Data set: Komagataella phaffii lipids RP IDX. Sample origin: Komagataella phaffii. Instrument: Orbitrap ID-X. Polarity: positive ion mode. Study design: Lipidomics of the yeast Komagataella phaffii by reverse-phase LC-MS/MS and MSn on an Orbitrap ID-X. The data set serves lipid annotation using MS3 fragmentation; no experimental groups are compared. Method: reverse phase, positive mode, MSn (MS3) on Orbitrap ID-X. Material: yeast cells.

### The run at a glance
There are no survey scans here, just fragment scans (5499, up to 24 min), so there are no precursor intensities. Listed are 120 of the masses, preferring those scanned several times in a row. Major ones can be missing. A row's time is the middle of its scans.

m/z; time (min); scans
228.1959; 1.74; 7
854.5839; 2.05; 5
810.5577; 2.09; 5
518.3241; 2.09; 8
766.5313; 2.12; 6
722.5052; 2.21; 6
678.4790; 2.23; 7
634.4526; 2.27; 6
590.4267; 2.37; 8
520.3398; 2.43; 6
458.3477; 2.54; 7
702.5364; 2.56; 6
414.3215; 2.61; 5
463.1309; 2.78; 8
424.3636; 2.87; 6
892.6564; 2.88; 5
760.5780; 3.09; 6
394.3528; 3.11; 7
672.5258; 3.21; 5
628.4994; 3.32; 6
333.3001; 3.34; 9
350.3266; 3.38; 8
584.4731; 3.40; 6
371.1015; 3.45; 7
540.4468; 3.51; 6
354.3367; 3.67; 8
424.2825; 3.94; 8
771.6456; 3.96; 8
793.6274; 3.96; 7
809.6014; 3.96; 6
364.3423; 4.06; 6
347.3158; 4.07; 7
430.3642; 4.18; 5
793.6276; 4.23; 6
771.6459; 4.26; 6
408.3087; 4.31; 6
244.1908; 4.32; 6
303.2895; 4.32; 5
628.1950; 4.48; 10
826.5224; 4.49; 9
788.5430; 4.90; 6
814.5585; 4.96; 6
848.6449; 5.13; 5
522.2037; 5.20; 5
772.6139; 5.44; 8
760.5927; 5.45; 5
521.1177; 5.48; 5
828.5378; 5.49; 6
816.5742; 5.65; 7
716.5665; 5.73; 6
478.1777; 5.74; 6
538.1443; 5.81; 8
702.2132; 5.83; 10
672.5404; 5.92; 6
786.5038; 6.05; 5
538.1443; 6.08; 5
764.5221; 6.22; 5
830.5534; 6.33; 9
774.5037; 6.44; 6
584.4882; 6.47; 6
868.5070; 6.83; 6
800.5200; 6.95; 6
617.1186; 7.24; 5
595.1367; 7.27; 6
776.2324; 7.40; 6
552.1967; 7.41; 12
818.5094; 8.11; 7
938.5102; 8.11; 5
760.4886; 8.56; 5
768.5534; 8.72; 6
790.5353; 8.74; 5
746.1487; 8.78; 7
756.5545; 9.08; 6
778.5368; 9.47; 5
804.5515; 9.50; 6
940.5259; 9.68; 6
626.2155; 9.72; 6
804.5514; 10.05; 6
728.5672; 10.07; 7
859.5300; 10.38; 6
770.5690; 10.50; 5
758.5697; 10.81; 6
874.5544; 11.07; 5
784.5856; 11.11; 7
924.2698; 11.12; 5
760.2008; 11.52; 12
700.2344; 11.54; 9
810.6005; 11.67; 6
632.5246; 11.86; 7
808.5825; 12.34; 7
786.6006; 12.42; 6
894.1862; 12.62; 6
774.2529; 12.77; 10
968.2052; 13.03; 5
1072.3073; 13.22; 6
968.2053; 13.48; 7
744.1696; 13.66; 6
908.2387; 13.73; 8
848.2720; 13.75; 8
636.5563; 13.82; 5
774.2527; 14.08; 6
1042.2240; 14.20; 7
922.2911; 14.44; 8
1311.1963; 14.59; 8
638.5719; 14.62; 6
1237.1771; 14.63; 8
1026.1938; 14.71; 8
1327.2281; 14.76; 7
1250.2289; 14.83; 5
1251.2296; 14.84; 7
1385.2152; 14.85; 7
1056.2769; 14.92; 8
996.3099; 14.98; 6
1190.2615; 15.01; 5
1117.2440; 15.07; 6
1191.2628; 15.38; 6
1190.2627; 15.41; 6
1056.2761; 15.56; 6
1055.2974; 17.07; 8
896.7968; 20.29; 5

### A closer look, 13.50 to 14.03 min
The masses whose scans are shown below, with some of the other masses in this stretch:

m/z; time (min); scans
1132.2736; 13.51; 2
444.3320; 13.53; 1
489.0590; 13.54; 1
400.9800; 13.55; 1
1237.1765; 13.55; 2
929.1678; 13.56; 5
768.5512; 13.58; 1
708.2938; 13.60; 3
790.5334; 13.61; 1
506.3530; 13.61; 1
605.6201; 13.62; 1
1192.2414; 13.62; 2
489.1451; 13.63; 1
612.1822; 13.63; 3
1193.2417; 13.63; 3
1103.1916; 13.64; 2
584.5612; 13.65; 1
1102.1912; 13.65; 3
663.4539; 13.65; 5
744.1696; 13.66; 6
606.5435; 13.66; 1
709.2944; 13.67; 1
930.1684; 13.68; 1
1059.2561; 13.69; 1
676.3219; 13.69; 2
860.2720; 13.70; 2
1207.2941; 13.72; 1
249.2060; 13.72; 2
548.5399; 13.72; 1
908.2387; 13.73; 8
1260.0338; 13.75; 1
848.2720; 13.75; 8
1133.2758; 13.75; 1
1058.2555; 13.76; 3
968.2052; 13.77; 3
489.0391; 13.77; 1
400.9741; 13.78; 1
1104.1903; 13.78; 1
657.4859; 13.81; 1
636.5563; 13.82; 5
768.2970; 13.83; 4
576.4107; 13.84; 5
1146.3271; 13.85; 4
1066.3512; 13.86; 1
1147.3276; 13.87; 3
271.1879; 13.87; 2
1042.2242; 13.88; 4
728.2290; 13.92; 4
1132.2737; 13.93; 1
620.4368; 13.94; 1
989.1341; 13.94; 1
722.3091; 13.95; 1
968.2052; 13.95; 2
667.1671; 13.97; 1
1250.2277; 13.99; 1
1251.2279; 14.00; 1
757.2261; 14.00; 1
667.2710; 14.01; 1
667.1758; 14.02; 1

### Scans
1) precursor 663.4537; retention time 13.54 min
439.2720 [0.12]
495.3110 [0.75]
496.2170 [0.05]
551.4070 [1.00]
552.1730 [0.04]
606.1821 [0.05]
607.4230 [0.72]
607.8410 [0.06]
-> The ion is C42H64O4P+. A better scan would help confirm this.

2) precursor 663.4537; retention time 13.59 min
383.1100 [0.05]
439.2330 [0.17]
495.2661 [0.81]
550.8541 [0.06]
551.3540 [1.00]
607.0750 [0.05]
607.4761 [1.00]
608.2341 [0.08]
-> The ion is C42H64O4P+. A better scan would help confirm this.

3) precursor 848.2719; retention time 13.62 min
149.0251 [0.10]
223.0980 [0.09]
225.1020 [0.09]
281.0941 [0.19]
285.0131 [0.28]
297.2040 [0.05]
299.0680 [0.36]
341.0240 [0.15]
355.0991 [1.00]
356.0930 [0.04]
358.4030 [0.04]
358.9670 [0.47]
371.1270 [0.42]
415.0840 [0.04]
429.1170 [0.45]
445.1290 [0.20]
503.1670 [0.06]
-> Reads as siloxane background ion. A better scan would help confirm this. (p = 0.93)

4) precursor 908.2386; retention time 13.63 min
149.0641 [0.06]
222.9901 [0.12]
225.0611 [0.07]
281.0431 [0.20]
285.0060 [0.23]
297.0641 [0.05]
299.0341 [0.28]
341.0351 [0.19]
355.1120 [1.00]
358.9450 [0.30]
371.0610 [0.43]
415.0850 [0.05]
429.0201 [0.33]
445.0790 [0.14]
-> Reads as siloxane background ion. A better scan would help confirm this. (p = 0.93)

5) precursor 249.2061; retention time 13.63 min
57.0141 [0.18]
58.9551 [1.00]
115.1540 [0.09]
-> The ion is C13H29O4+. A better scan would help confirm this. Some main peaks are unassigned, so the spectrum may be mixed.

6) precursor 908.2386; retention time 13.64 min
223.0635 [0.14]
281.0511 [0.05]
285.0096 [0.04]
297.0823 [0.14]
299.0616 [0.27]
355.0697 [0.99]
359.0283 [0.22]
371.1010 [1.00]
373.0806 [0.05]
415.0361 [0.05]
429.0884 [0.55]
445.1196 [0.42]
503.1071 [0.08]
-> Reads as siloxane background ion. (p = 0.95)

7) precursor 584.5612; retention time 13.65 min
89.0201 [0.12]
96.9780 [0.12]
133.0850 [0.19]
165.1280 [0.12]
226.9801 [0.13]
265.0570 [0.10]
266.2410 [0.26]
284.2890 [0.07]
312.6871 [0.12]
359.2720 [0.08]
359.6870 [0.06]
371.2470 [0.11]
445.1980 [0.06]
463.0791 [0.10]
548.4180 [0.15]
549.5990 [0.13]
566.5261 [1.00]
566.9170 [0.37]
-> Tentative composition C36H74NO4+.

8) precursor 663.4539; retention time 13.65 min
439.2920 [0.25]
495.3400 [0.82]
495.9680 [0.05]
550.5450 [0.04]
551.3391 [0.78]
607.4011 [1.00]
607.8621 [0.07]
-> The ion is C42H64O4P+. A better scan would help confirm this.

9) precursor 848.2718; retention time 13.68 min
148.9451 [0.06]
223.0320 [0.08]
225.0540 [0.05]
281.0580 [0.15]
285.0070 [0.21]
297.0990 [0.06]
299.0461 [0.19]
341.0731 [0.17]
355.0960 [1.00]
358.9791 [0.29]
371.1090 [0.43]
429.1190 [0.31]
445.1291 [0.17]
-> Reads as siloxane background ion. A better scan would help confirm this. (p = 0.93)

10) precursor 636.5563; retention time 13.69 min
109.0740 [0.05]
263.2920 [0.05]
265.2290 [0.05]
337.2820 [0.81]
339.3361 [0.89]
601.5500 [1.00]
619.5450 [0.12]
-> The ion is C39H74NO5+. A better scan would help confirm this. Some main peaks are unassigned, so the spectrum may be mixed.

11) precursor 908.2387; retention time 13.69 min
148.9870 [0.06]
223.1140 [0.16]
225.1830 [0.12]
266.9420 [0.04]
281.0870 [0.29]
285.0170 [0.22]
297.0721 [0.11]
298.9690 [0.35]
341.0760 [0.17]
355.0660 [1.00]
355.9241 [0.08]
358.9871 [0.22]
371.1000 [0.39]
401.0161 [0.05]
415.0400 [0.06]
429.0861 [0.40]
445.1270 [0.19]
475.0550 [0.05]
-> Reads as siloxane background ion. A better scan would help confirm this. (p = 0.93)

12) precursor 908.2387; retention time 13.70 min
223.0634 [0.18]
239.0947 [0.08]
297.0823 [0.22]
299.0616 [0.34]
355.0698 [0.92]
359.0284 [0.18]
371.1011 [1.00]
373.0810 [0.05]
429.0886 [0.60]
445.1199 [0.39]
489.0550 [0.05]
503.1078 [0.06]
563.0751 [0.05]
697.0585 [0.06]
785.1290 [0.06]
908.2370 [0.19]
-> Reads as siloxane background ion. (p = 0.95)

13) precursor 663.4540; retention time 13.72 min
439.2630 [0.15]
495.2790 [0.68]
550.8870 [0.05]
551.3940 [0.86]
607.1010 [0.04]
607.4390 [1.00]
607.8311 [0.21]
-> The ion is C42H64O4P+. A better scan would help confirm this. Some main peaks are unassigned, so the spectrum may be mixed.

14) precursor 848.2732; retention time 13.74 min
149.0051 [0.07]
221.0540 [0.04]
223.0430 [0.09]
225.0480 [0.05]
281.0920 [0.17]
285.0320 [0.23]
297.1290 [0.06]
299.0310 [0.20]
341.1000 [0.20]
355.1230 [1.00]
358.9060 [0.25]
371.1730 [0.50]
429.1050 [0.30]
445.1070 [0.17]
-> Reads as siloxane background ion. A better scan would help confirm this. (p = 0.93)

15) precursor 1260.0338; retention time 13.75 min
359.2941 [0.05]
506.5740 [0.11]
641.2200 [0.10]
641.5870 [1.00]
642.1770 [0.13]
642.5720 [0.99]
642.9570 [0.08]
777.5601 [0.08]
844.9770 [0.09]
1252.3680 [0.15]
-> Tentative composition C78H140NaO10+. This ion alone may not settle the call. Some main peaks are unassigned, so the spectrum may be mixed.

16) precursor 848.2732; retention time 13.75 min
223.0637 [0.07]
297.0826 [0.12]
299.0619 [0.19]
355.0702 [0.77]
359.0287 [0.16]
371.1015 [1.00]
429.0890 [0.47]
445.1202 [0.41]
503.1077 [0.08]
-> Reads as siloxane background ion. (p = 0.95)

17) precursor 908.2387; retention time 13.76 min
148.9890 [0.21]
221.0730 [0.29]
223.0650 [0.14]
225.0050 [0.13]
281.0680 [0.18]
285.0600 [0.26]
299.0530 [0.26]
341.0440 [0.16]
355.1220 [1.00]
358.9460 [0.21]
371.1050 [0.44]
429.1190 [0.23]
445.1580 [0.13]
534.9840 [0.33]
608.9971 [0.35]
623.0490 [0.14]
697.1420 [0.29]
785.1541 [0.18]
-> Reads as siloxane background ion. A better scan would help confirm this. (p = 0.93)

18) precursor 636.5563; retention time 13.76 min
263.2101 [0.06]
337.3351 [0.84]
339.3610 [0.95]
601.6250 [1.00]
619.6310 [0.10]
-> Tentative composition C39H74NO5+. A better scan would help confirm this.

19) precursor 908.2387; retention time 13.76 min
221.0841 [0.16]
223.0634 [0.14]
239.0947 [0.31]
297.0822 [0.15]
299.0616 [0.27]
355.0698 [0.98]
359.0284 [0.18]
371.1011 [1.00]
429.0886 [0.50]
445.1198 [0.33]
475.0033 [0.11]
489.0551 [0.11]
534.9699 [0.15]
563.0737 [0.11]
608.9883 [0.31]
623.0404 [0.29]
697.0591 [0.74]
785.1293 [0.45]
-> Reads as siloxane background ion. A better scan would help confirm this. (p = 0.93)

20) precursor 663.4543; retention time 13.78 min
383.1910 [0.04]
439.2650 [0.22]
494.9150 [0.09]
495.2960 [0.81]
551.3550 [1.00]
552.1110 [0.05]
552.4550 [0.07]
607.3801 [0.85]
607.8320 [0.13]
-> The ion is C42H64O4P+. A better scan would help confirm this. Some main peaks are unassigned, so the spectrum may be mixed.

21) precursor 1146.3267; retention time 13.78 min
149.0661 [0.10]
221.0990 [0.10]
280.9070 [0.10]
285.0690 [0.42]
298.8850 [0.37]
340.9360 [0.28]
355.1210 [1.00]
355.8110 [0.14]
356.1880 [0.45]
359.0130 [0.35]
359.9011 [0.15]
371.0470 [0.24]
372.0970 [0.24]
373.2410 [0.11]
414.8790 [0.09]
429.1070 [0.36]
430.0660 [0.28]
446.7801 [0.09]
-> Reads as siloxane background ion. A better scan would help confirm this. (p = 0.93)

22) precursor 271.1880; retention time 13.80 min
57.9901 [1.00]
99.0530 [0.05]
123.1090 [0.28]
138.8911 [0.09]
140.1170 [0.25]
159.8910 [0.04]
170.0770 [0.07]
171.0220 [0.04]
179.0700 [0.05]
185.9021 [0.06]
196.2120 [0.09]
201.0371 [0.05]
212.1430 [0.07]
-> The ion is C13H28NaO4+. This ion alone may not settle the call. Some main peaks are unassigned, so the spectrum may be mixed.

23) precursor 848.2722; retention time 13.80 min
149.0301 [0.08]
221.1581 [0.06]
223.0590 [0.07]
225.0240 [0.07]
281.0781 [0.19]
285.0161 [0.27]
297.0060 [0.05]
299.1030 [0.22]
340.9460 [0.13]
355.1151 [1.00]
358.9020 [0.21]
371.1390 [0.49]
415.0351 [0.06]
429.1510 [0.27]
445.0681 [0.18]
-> Reads as siloxane background ion. A better scan would help confirm this. (p = 0.93)

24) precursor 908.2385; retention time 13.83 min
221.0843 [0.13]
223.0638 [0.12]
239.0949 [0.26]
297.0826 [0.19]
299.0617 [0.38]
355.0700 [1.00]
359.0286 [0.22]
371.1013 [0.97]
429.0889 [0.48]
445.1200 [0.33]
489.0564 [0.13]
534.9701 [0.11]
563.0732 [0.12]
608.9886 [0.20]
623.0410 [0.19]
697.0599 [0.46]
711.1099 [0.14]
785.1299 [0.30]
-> Reads as siloxane background ion. A better scan would help confirm this. (p = 0.93)

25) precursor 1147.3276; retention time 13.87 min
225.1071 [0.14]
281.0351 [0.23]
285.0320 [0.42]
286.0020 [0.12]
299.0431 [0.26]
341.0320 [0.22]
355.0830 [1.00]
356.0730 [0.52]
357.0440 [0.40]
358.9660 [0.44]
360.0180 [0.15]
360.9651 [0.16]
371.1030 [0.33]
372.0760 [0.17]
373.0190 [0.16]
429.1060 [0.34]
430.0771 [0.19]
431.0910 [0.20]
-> Reads as siloxane background ion. A better scan would help confirm this. (p = 0.93)

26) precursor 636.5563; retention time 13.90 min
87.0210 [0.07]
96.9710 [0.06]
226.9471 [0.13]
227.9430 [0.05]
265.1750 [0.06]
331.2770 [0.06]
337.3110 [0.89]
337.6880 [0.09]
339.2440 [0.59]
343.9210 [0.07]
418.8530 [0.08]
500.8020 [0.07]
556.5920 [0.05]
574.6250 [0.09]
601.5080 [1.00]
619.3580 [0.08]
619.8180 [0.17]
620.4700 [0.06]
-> Tentative composition C39H74NO5+.

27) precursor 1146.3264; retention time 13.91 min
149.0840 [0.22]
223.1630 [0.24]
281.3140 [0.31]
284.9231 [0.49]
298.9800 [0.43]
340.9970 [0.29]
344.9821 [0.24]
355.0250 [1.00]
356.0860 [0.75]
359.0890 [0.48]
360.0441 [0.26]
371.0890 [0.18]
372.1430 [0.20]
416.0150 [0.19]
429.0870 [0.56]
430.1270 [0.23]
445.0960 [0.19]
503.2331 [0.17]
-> Reads as siloxane background ion. A better scan would help confirm this. (p = 0.93)

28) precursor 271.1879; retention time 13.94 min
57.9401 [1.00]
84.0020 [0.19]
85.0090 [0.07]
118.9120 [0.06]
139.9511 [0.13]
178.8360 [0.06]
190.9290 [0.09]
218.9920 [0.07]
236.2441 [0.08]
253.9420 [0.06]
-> The ion is C13H28NaO4+. This ion alone may not settle the call. Some main peaks are unassigned, so the spectrum may be mixed.

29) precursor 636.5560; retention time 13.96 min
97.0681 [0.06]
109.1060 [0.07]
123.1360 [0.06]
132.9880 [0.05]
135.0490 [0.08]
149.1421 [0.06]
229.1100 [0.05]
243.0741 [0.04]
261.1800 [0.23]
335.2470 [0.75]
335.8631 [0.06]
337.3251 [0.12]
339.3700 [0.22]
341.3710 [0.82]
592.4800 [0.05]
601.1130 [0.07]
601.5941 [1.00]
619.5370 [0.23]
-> Tentative composition C39H74NO5+. A better scan would help confirm this. Some main peaks are unassigned, so the spectrum may be mixed.

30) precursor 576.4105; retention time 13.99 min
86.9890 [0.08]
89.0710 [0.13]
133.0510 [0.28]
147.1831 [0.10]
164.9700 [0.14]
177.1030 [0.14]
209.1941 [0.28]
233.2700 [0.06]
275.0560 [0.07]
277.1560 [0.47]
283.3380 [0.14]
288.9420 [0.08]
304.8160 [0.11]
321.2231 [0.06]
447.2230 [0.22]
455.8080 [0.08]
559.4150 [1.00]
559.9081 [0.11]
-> Low-mass fragments fit 133.0510 C6H5N4+, 89.0710 C3H9N2O+. No confident formula. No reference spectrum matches.

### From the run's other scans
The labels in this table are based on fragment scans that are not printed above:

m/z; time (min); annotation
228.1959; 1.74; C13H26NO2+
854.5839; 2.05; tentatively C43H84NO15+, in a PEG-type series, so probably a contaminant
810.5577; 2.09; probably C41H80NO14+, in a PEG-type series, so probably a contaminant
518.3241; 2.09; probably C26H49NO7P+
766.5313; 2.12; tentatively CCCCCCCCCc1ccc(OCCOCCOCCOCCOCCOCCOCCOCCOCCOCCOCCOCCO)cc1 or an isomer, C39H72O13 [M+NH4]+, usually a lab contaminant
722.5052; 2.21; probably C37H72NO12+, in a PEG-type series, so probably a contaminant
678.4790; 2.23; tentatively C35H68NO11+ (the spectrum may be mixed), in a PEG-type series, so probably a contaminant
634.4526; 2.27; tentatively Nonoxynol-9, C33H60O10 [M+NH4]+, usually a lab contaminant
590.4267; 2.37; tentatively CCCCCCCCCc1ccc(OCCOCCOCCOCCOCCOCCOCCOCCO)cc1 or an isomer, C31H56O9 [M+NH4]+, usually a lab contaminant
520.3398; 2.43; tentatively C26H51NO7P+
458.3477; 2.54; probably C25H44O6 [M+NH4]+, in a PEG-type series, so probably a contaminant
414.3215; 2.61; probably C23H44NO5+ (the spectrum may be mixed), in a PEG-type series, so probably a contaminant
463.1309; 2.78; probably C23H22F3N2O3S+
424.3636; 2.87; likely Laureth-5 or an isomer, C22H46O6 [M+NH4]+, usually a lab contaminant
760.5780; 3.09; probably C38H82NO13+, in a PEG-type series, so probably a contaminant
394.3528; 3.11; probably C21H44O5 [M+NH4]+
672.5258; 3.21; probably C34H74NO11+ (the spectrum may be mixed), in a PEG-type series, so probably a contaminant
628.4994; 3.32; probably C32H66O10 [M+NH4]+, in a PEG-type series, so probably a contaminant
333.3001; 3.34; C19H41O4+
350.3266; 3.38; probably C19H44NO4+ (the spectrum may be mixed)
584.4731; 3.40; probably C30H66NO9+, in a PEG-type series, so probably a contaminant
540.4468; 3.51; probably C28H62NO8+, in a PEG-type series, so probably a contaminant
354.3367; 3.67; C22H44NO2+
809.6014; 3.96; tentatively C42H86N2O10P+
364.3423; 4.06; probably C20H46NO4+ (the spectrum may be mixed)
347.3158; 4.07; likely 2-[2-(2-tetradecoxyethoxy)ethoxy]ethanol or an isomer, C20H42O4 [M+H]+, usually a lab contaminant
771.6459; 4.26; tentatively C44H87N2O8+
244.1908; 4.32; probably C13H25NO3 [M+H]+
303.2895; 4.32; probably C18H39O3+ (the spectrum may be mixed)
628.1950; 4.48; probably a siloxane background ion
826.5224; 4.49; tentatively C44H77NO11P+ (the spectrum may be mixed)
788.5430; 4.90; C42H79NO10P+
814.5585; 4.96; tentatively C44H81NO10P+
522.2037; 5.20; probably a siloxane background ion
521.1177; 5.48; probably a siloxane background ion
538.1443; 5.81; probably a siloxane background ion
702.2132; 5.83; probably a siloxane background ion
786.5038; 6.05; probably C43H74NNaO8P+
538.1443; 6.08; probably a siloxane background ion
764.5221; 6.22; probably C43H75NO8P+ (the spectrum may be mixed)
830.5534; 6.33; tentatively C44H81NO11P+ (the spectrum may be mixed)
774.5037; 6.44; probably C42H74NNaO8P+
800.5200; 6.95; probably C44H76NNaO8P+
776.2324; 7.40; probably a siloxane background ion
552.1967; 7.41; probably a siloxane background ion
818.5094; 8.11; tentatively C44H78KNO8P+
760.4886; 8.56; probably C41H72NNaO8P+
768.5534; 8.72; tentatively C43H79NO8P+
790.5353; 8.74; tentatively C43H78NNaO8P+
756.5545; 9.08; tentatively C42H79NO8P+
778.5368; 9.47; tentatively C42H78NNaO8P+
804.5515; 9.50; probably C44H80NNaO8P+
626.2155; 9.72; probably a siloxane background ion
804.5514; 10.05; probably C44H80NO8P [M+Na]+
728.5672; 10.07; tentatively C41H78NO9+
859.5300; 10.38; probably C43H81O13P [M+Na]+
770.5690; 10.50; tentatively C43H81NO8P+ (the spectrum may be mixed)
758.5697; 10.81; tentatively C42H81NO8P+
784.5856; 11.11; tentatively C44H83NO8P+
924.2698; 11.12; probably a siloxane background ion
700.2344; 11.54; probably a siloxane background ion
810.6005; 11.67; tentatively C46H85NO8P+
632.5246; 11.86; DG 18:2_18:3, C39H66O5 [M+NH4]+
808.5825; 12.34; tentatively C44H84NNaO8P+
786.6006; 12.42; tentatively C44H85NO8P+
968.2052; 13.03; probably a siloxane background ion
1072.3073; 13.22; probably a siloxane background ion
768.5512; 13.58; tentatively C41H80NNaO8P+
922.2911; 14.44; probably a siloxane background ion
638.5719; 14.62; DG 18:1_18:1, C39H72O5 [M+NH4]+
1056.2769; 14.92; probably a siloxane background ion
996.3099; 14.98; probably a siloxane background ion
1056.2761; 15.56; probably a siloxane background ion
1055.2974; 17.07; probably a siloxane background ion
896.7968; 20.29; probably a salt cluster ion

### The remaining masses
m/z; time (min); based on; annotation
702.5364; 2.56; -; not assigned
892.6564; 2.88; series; probably a PEG-type polymer or detergent, one of a series 44.026 Da apart in neutral mass
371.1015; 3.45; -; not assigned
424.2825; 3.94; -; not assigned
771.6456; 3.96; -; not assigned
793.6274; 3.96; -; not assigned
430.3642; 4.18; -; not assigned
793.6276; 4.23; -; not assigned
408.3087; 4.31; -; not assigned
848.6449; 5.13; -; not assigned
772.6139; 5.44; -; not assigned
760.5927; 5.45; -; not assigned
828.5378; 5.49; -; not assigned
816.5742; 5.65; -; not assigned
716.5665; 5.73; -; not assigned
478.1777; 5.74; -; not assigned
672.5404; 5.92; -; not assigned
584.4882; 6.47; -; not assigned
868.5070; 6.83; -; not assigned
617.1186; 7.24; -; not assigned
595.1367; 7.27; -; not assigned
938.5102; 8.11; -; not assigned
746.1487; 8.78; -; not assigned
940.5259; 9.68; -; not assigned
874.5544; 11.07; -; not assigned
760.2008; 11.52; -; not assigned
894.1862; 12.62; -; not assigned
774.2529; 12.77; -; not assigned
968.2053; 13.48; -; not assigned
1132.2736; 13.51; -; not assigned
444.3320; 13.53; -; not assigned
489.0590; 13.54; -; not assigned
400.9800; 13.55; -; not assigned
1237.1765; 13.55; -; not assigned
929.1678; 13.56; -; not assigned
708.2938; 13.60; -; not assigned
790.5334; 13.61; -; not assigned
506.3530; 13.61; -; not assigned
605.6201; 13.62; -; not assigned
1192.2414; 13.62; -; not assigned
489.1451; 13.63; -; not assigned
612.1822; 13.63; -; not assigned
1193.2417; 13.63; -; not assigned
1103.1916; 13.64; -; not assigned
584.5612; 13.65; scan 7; tentatively C36H74NO4+
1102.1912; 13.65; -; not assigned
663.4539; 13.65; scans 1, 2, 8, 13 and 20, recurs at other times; probably C42H64O4P+ (perhaps background, or a peak's tail)
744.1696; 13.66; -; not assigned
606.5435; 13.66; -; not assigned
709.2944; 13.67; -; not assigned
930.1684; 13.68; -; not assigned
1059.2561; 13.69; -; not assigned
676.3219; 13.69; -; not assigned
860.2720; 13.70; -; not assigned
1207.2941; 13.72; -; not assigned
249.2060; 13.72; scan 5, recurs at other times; probably C13H29O4+ (the spectrum may be mixed) (perhaps background, or a peak's tail)
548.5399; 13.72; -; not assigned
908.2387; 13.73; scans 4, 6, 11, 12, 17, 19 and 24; probably a siloxane background ion
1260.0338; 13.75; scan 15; tentatively C78H140NaO10+ (the spectrum may be mixed)
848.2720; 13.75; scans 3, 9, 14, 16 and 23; probably a siloxane background ion
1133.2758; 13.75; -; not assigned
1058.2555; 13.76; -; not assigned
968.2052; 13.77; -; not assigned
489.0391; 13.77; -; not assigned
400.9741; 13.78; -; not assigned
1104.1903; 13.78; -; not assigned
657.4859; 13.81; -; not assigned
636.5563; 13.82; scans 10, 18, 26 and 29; probably C39H74NO5+ (the spectrum may be mixed)
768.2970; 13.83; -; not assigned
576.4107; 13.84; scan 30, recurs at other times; not assigned (perhaps background, or a peak's tail)
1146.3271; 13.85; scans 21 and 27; probably a siloxane background ion
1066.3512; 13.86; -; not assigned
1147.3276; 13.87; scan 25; probably a siloxane background ion
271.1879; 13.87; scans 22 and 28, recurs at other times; probably C13H28NaO4+ (the spectrum may be mixed) (perhaps background, or a peak's tail)
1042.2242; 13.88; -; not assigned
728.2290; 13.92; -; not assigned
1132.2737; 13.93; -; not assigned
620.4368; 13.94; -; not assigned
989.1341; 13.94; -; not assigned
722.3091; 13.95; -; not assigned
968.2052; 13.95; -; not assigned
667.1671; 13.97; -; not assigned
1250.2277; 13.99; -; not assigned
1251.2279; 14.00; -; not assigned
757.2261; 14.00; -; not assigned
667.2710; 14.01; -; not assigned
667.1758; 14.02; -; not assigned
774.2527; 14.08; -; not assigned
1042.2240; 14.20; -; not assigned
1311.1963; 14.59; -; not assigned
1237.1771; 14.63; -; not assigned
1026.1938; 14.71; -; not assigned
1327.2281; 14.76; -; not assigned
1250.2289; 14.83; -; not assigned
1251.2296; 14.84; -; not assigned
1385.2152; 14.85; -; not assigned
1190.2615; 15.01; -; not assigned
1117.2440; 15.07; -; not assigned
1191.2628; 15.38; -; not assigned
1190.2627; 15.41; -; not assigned